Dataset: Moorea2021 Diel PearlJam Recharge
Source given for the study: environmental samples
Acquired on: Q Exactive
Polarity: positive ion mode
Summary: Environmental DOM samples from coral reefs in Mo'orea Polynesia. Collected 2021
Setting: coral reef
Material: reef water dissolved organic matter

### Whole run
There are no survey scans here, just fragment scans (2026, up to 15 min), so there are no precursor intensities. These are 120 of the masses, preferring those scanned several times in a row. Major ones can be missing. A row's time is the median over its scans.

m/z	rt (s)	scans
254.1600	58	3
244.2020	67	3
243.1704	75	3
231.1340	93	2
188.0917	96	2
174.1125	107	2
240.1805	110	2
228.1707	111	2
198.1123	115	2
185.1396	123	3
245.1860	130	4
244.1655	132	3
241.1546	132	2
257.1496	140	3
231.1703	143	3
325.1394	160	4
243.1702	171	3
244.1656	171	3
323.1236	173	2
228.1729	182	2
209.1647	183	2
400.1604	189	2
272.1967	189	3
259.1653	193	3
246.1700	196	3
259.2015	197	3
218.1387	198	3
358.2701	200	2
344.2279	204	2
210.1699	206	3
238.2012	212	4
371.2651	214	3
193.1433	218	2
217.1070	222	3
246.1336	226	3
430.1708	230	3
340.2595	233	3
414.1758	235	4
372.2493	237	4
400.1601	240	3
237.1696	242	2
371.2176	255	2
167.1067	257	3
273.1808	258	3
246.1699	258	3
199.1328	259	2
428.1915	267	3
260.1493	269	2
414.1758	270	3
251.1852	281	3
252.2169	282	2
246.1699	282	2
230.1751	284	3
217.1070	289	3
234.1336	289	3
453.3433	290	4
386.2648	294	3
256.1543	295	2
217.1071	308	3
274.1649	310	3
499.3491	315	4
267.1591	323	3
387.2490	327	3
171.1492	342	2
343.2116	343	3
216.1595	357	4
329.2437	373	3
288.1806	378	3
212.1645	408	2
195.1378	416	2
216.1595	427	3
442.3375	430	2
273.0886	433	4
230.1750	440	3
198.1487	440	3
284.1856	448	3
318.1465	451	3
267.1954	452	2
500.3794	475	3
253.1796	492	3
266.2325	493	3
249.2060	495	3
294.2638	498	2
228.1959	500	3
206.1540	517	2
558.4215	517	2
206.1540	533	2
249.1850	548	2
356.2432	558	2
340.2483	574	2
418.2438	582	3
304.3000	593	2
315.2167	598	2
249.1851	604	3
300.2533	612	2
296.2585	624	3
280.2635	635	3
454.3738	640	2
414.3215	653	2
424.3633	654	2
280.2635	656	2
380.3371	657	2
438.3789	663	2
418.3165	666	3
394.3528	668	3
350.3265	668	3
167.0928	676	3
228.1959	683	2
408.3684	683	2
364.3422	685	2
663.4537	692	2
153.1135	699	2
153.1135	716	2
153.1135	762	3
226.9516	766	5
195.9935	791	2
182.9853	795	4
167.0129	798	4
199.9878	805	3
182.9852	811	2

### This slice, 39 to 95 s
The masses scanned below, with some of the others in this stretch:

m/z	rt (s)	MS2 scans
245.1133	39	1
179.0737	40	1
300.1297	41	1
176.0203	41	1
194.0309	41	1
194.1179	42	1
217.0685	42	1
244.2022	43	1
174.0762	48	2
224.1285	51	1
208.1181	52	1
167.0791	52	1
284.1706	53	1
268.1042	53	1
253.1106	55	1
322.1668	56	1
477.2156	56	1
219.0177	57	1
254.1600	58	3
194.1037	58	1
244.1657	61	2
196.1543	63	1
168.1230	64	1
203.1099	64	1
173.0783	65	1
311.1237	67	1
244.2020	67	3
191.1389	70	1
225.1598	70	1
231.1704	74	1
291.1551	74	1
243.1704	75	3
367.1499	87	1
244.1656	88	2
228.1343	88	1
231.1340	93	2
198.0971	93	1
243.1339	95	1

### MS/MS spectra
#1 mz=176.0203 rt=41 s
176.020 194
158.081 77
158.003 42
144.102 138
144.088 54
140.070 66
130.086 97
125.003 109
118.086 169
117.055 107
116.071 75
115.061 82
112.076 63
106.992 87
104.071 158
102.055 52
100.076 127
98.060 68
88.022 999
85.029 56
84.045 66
Best ion formula, uncertain: C6H10NOS2+. This spectrum alone may not be enough to confirm it.
Ranked candidates for C6H11NO2S2 [M+H-H2O]+:
3-(dimethylcarbamothioylsulfanyl)propanoic acid, CN(C)C(=S)SCCC(=O)O: 0.19
none of these: 0.81
Peak assignments:
176.020: C6H10NOS2+ precursor
112.076: C6H10NO+
100.076: C5H10NO+
98.060: C5H8NO+
88.022: C3H6NS+
84.045: C4H6NO+

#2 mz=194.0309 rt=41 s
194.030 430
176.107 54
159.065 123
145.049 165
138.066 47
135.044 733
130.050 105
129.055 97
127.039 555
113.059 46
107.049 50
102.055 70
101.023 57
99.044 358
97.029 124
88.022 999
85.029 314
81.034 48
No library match. No formula scored well. Fragments with one fitting formula: 130.050 C5H8NO3+, 127.039 C6H7O3+, 102.055 C4H8NO2+, 101.023 C4H5O3+, 85.029 C4H5O2+.

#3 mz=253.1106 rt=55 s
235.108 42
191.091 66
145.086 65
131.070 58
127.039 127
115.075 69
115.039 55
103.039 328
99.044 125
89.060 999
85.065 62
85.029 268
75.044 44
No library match. Formula candidates: C10H21O5S+ 0.56. If right, neutral C10H20O5S, [M+H]+. Assuming C10H21O5S+: fragment formulas: 191.091 C8H15O5+, 145.086 C7H13O3+, 131.070 C6H11O3+, 127.039 C6H7O3+, 115.075 C6H11O2+, 115.039 C5H7O3+, 103.039 C4H7O3+, 99.044 C5H7O2+, 89.060 C4H9O2+, 85.065 C5H9O+, 85.029 C4H5O2+, 75.044 C3H7O2+.

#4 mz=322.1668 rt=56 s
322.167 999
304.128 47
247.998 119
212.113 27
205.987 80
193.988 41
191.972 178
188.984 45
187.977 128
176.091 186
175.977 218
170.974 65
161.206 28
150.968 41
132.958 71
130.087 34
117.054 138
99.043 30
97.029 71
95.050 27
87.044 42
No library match. No formula scored well. Fragments with one fitting formula: 117.054 C5H9O3+, 97.029 C5H5O2+, 95.050 C6H7O+, 87.044 C4H7O2+.

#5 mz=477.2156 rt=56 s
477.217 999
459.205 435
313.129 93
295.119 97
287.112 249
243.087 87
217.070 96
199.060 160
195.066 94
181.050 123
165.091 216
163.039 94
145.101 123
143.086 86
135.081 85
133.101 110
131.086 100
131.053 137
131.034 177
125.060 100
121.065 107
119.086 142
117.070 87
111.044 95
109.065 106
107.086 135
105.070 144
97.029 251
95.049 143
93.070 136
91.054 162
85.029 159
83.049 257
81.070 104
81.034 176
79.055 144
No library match. Formula candidates: C22H37O9S+ 0.35. Precursor loses H2O to 459.205. Fragments with one fitting formula: 165.091 C10H13O2+, 145.101 C11H13+, 143.086 C11H11+, 135.081 C9H11O+, 133.101 C10H13+, 131.086 C10H11+, 131.034 C5H7O4+, 125.060 C7H9O2+, 121.065 C8H9O+, 119.086 C9H11+, 117.070 C9H9+, 111.044 C6H7O2+, 109.065 C7H9O+, 107.086 C8H11+, 105.070 C8H9+, 97.029 C5H5O2+, 95.049 C6H7O+, 93.070 C7H9+, 91.054 C7H7+, 85.029 C4H5O2+, 83.049 C5H7O+, 81.070 C6H9+, 81.034 C5H5O+, 79.055 C6H7+. Possible markers: 91.054 (benzyl or tropylium).

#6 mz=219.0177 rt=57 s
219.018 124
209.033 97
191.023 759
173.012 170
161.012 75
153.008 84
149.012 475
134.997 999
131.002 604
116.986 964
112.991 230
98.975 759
Likely calcium adduct ion: CaC6H11O6+.

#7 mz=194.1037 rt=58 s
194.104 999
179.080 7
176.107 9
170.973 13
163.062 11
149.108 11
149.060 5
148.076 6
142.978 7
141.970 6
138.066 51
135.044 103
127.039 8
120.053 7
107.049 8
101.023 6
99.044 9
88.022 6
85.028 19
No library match. No formula scored well. Precursor loses CH5N to 163.062. Fragments with one fitting formula: 149.108 C9H13N2+, 138.066 C6H8N3O+.

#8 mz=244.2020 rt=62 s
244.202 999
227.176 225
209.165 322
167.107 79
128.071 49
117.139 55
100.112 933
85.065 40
Tentatively N'-(6-aminohexyl)hexanediamide, NCCCCCCNC(=O)CCCCC(N)=O (C12H25N3O2, [M+H]+).
Ranked candidates for C12H25N3O2 [M+H]+:
N'-(6-aminohexyl)hexanediamide, NCCCCCCNC(=O)CCCCC(N)=O: 0.52
none of these: 0.48
Peak assignments:
244.202: C12H26N3O2+ precursor
227.176: C12H23N2O2+
209.165: C12H21N2O+
128.071: C6H10NO2+
117.139: C6H17N2+
100.112: C6H14N+
85.065: C5H9O+

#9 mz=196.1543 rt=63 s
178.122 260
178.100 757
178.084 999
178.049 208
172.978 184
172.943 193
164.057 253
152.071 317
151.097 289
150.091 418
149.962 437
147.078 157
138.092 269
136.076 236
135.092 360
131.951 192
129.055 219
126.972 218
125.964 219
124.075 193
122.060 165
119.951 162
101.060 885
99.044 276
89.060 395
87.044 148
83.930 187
Best ion formula, uncertain: C8H22NO4+. This scan alone may not settle the call.

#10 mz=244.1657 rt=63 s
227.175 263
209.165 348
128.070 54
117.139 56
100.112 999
Best ion formula, uncertain: C11H22N3O3+. This scan alone may not settle the call.
Peak assignments:
128.070: C6H10NO2+
117.139: C6H17N2+
100.112: C6H14N+

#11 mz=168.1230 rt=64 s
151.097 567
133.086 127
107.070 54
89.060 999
[M+NH4]+ of C6H14O4, probably Triethylene glycol, OCCOCCOCCO. Likely class: Organooxygen compounds.
Ranked candidates for C6H14O4 [M+NH4]+:
Triethylene glycol, OCCOCCOCCO: 0.81
none of these: 0.19
Peak assignments:
151.097: C6H15O4+
133.086: C6H13O3+
107.070: C4H11O3+
89.060: C4H9O2+

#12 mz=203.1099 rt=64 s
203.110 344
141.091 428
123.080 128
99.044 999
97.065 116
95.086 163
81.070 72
Best ion formula, uncertain: C10H19O2S+.
Peak assignments:
203.110: C10H19O2S+ precursor
141.091: C8H13O2+
123.080: C8H11O+
99.044: C5H7O2+
97.065: C6H9O+
95.086: C7H11+
81.070: C6H9+

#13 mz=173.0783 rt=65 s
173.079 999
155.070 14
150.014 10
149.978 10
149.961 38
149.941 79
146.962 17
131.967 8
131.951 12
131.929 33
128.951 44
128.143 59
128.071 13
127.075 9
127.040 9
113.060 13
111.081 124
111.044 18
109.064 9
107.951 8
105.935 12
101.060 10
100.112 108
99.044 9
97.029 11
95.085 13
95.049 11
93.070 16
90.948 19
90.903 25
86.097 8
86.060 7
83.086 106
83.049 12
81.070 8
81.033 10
Comes out with scan 11, and together they fit one molecule, C6H14O4, as [M+NH4]+ there and [M+Na]+ here. The ion is then C6H14NaO4+.

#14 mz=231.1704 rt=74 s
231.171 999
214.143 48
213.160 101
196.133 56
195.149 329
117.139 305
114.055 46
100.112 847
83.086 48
[M+H]+ of C11H22N2O3, probably 5-(6-aminohexylamino)-5-oxopentanoic acid, NCCCCCCNC(=O)CCCC(=O)O. Likely class: Fatty Acyls.
Ranked candidates for C11H22N2O3 [M+H]+:
5-(6-aminohexylamino)-5-oxopentanoic acid, NCCCCCCNC(=O)CCCC(=O)O: 0.72
none of these: 0.28
Peak assignments:
231.171: C11H23N2O3+ precursor
214.143: C11H20NO3+
213.160: C11H21N2O2+
196.133: C11H18NO2+
195.149: C11H19N2O+
117.139: C6H17N2+
114.055: C5H8NO2+
100.112: C6H14N+
83.086: C6H11+

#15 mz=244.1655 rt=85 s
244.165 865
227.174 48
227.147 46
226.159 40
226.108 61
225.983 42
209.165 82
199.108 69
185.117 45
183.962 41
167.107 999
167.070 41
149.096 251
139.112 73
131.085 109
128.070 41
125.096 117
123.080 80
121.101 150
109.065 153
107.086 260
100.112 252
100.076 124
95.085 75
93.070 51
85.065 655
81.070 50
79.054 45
Best ion formula, uncertain: C11H22N3O3+. This scan alone may not settle the call.
Peak assignments:
244.165: C11H22N3O3+ precursor
199.108: C9H15N2O3+
185.117: C10H17O3+
167.107: C10H15O2+
149.096: C10H13O+
139.112: C9H15O+
131.085: C10H11+
128.070: C6H10NO2+
125.096: C8H13O+
123.080: C8H11O+
121.101: C9H13+
109.065: C7H9O+
107.086: C8H11+
100.112: C6H14N+
100.076: C5H10NO+
95.085: C7H11+
93.070: C7H9+
85.065: C5H9O+
81.070: C6H9+
79.054: C6H7+

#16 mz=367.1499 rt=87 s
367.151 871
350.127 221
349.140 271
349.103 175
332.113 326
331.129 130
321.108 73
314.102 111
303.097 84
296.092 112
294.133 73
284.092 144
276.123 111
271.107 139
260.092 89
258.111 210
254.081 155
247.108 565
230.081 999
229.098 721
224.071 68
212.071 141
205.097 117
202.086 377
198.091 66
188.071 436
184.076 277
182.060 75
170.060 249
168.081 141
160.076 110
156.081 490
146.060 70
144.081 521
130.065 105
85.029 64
Likely 1-beta-D-Glucopyranosyl-L-tryptophan, NC(Cc1cn(C2OC(CO)C(O)C(O)C2O)c2ccccc12)C(=O)O or a close isomer (C17H22N2O7, [M+H]+).
Peak assignments:
367.151: C17H23N2O7+ precursor
349.140: C17H21N2O6+
332.113: C17H18NO6+
331.129: C17H19N2O5+
321.108: C15H17N2O6+
314.102: C17H16NO5+
303.097: C15H15N2O5+
296.092: C17H14NO4+
294.133: C15H20NO5+
284.092: C16H14NO4+
276.123: C15H18NO4+
271.107: C15H15N2O3+
260.092: C14H14NO4+
254.081: C15H12NO3+
247.108: C13H15N2O3+
230.081: C13H12NO3+
229.098: C13H13N2O2+
224.071: C14H10NO2+
205.097: C11H13N2O2+
202.086: C12H12NO2+
198.091: C13H12NO+
188.071: C11H10NO2+
184.076: C12H10NO+
182.060: C12H8NO+
170.060: C11H8NO+
168.081: C12H10N+
160.076: C10H10NO+
156.081: C11H10N+
146.060: C9H8NO+
144.081: C10H10N+
130.065: C9H8N+
85.029: C4H5O2+

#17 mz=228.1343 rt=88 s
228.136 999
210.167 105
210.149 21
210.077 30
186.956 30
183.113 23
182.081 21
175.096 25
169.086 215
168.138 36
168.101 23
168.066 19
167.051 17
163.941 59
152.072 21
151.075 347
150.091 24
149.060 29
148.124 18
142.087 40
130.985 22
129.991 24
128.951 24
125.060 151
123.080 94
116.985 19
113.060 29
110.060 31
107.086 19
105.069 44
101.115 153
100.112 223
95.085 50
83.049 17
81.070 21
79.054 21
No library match. Formula candidates: C10H18N3O3+ 0.57. If right, neutral C10H17N3O3, [M+H]+. Assuming C10H18N3O3+: assigned ions: 183.113 C9H15N2O2+, 182.081 C9H12NO3+, 169.086 C9H13O3+, 168.101 C9H14NO2+, 168.066 C8H10NO3+, 152.072 C8H10NO2+, 151.075 C9H11O2+, 150.091 C9H12NO+, 149.060 C9H9O2+, 142.087 C7H12NO2+, 125.060 C7H9O2+, 123.080 C8H11O+, 113.060 C6H9O2+, 110.060 C6H8NO+, 107.086 C8H11+, 105.069 C8H9+, 100.112 C6H14N+, 95.085 C7H11+, 83.049 C5H7O+, 81.070 C6H9+, 79.054 C6H7+.

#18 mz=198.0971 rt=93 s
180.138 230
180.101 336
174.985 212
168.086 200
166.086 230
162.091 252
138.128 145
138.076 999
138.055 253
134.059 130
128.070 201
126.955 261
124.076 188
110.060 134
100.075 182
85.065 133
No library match. No formula scored well. Precursor loses CH2O to 168.086, C2H4O2 to 138.076.

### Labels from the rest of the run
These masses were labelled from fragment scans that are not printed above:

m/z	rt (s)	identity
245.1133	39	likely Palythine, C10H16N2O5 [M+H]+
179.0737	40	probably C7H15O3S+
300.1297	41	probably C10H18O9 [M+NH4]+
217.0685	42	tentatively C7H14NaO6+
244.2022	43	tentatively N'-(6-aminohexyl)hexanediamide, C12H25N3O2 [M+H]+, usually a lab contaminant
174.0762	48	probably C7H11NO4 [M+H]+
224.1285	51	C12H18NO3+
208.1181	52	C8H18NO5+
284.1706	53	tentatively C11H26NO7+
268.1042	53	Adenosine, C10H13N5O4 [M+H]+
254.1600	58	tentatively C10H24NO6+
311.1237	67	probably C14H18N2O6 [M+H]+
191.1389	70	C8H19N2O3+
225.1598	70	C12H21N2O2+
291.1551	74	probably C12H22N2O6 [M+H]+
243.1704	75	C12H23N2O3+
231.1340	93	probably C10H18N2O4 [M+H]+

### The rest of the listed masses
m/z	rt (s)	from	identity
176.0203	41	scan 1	tentatively C6H10NOS2+
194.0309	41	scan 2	no label
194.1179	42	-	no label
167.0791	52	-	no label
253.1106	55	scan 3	no label
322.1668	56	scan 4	no label
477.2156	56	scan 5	no label
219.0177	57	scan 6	probably a calcium adduct ion
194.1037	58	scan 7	no label
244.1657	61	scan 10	tentatively C11H22N3O3+
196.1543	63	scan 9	tentatively C8H22NO4+
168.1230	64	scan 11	likely Triethylene glycol, C6H14O4 [M+NH4]+, usually a lab contaminant
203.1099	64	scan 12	tentatively C10H19O2S+
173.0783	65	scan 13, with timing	probably [M+Na]+ of the molecule that gives 168.1230 (likely Triethylene glycol), usually a lab contaminant
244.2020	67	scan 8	tentatively N'-(6-aminohexyl)hexanediamide, C12H25N3O2 [M+H]+, usually a lab contaminant
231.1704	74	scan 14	likely 5-(6-aminohexylamino)-5-oxopentanoic acid, C11H22N2O3 [M+H]+
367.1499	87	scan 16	likely 1-beta-D-Glucopyranosyl-L-tryptophan or an isomer, C17H22N2O7 [M+H]+
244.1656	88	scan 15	tentatively C11H22N3O3+
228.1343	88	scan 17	no label
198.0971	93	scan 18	no label
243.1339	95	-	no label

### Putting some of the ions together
- At 64 s, 2 masses probably come from one molecule, likely Triethylene glycol (C6H14O4), usually a lab contaminant: 168.1230 [M+NH4]+ and 173.0783 [M+Na]+.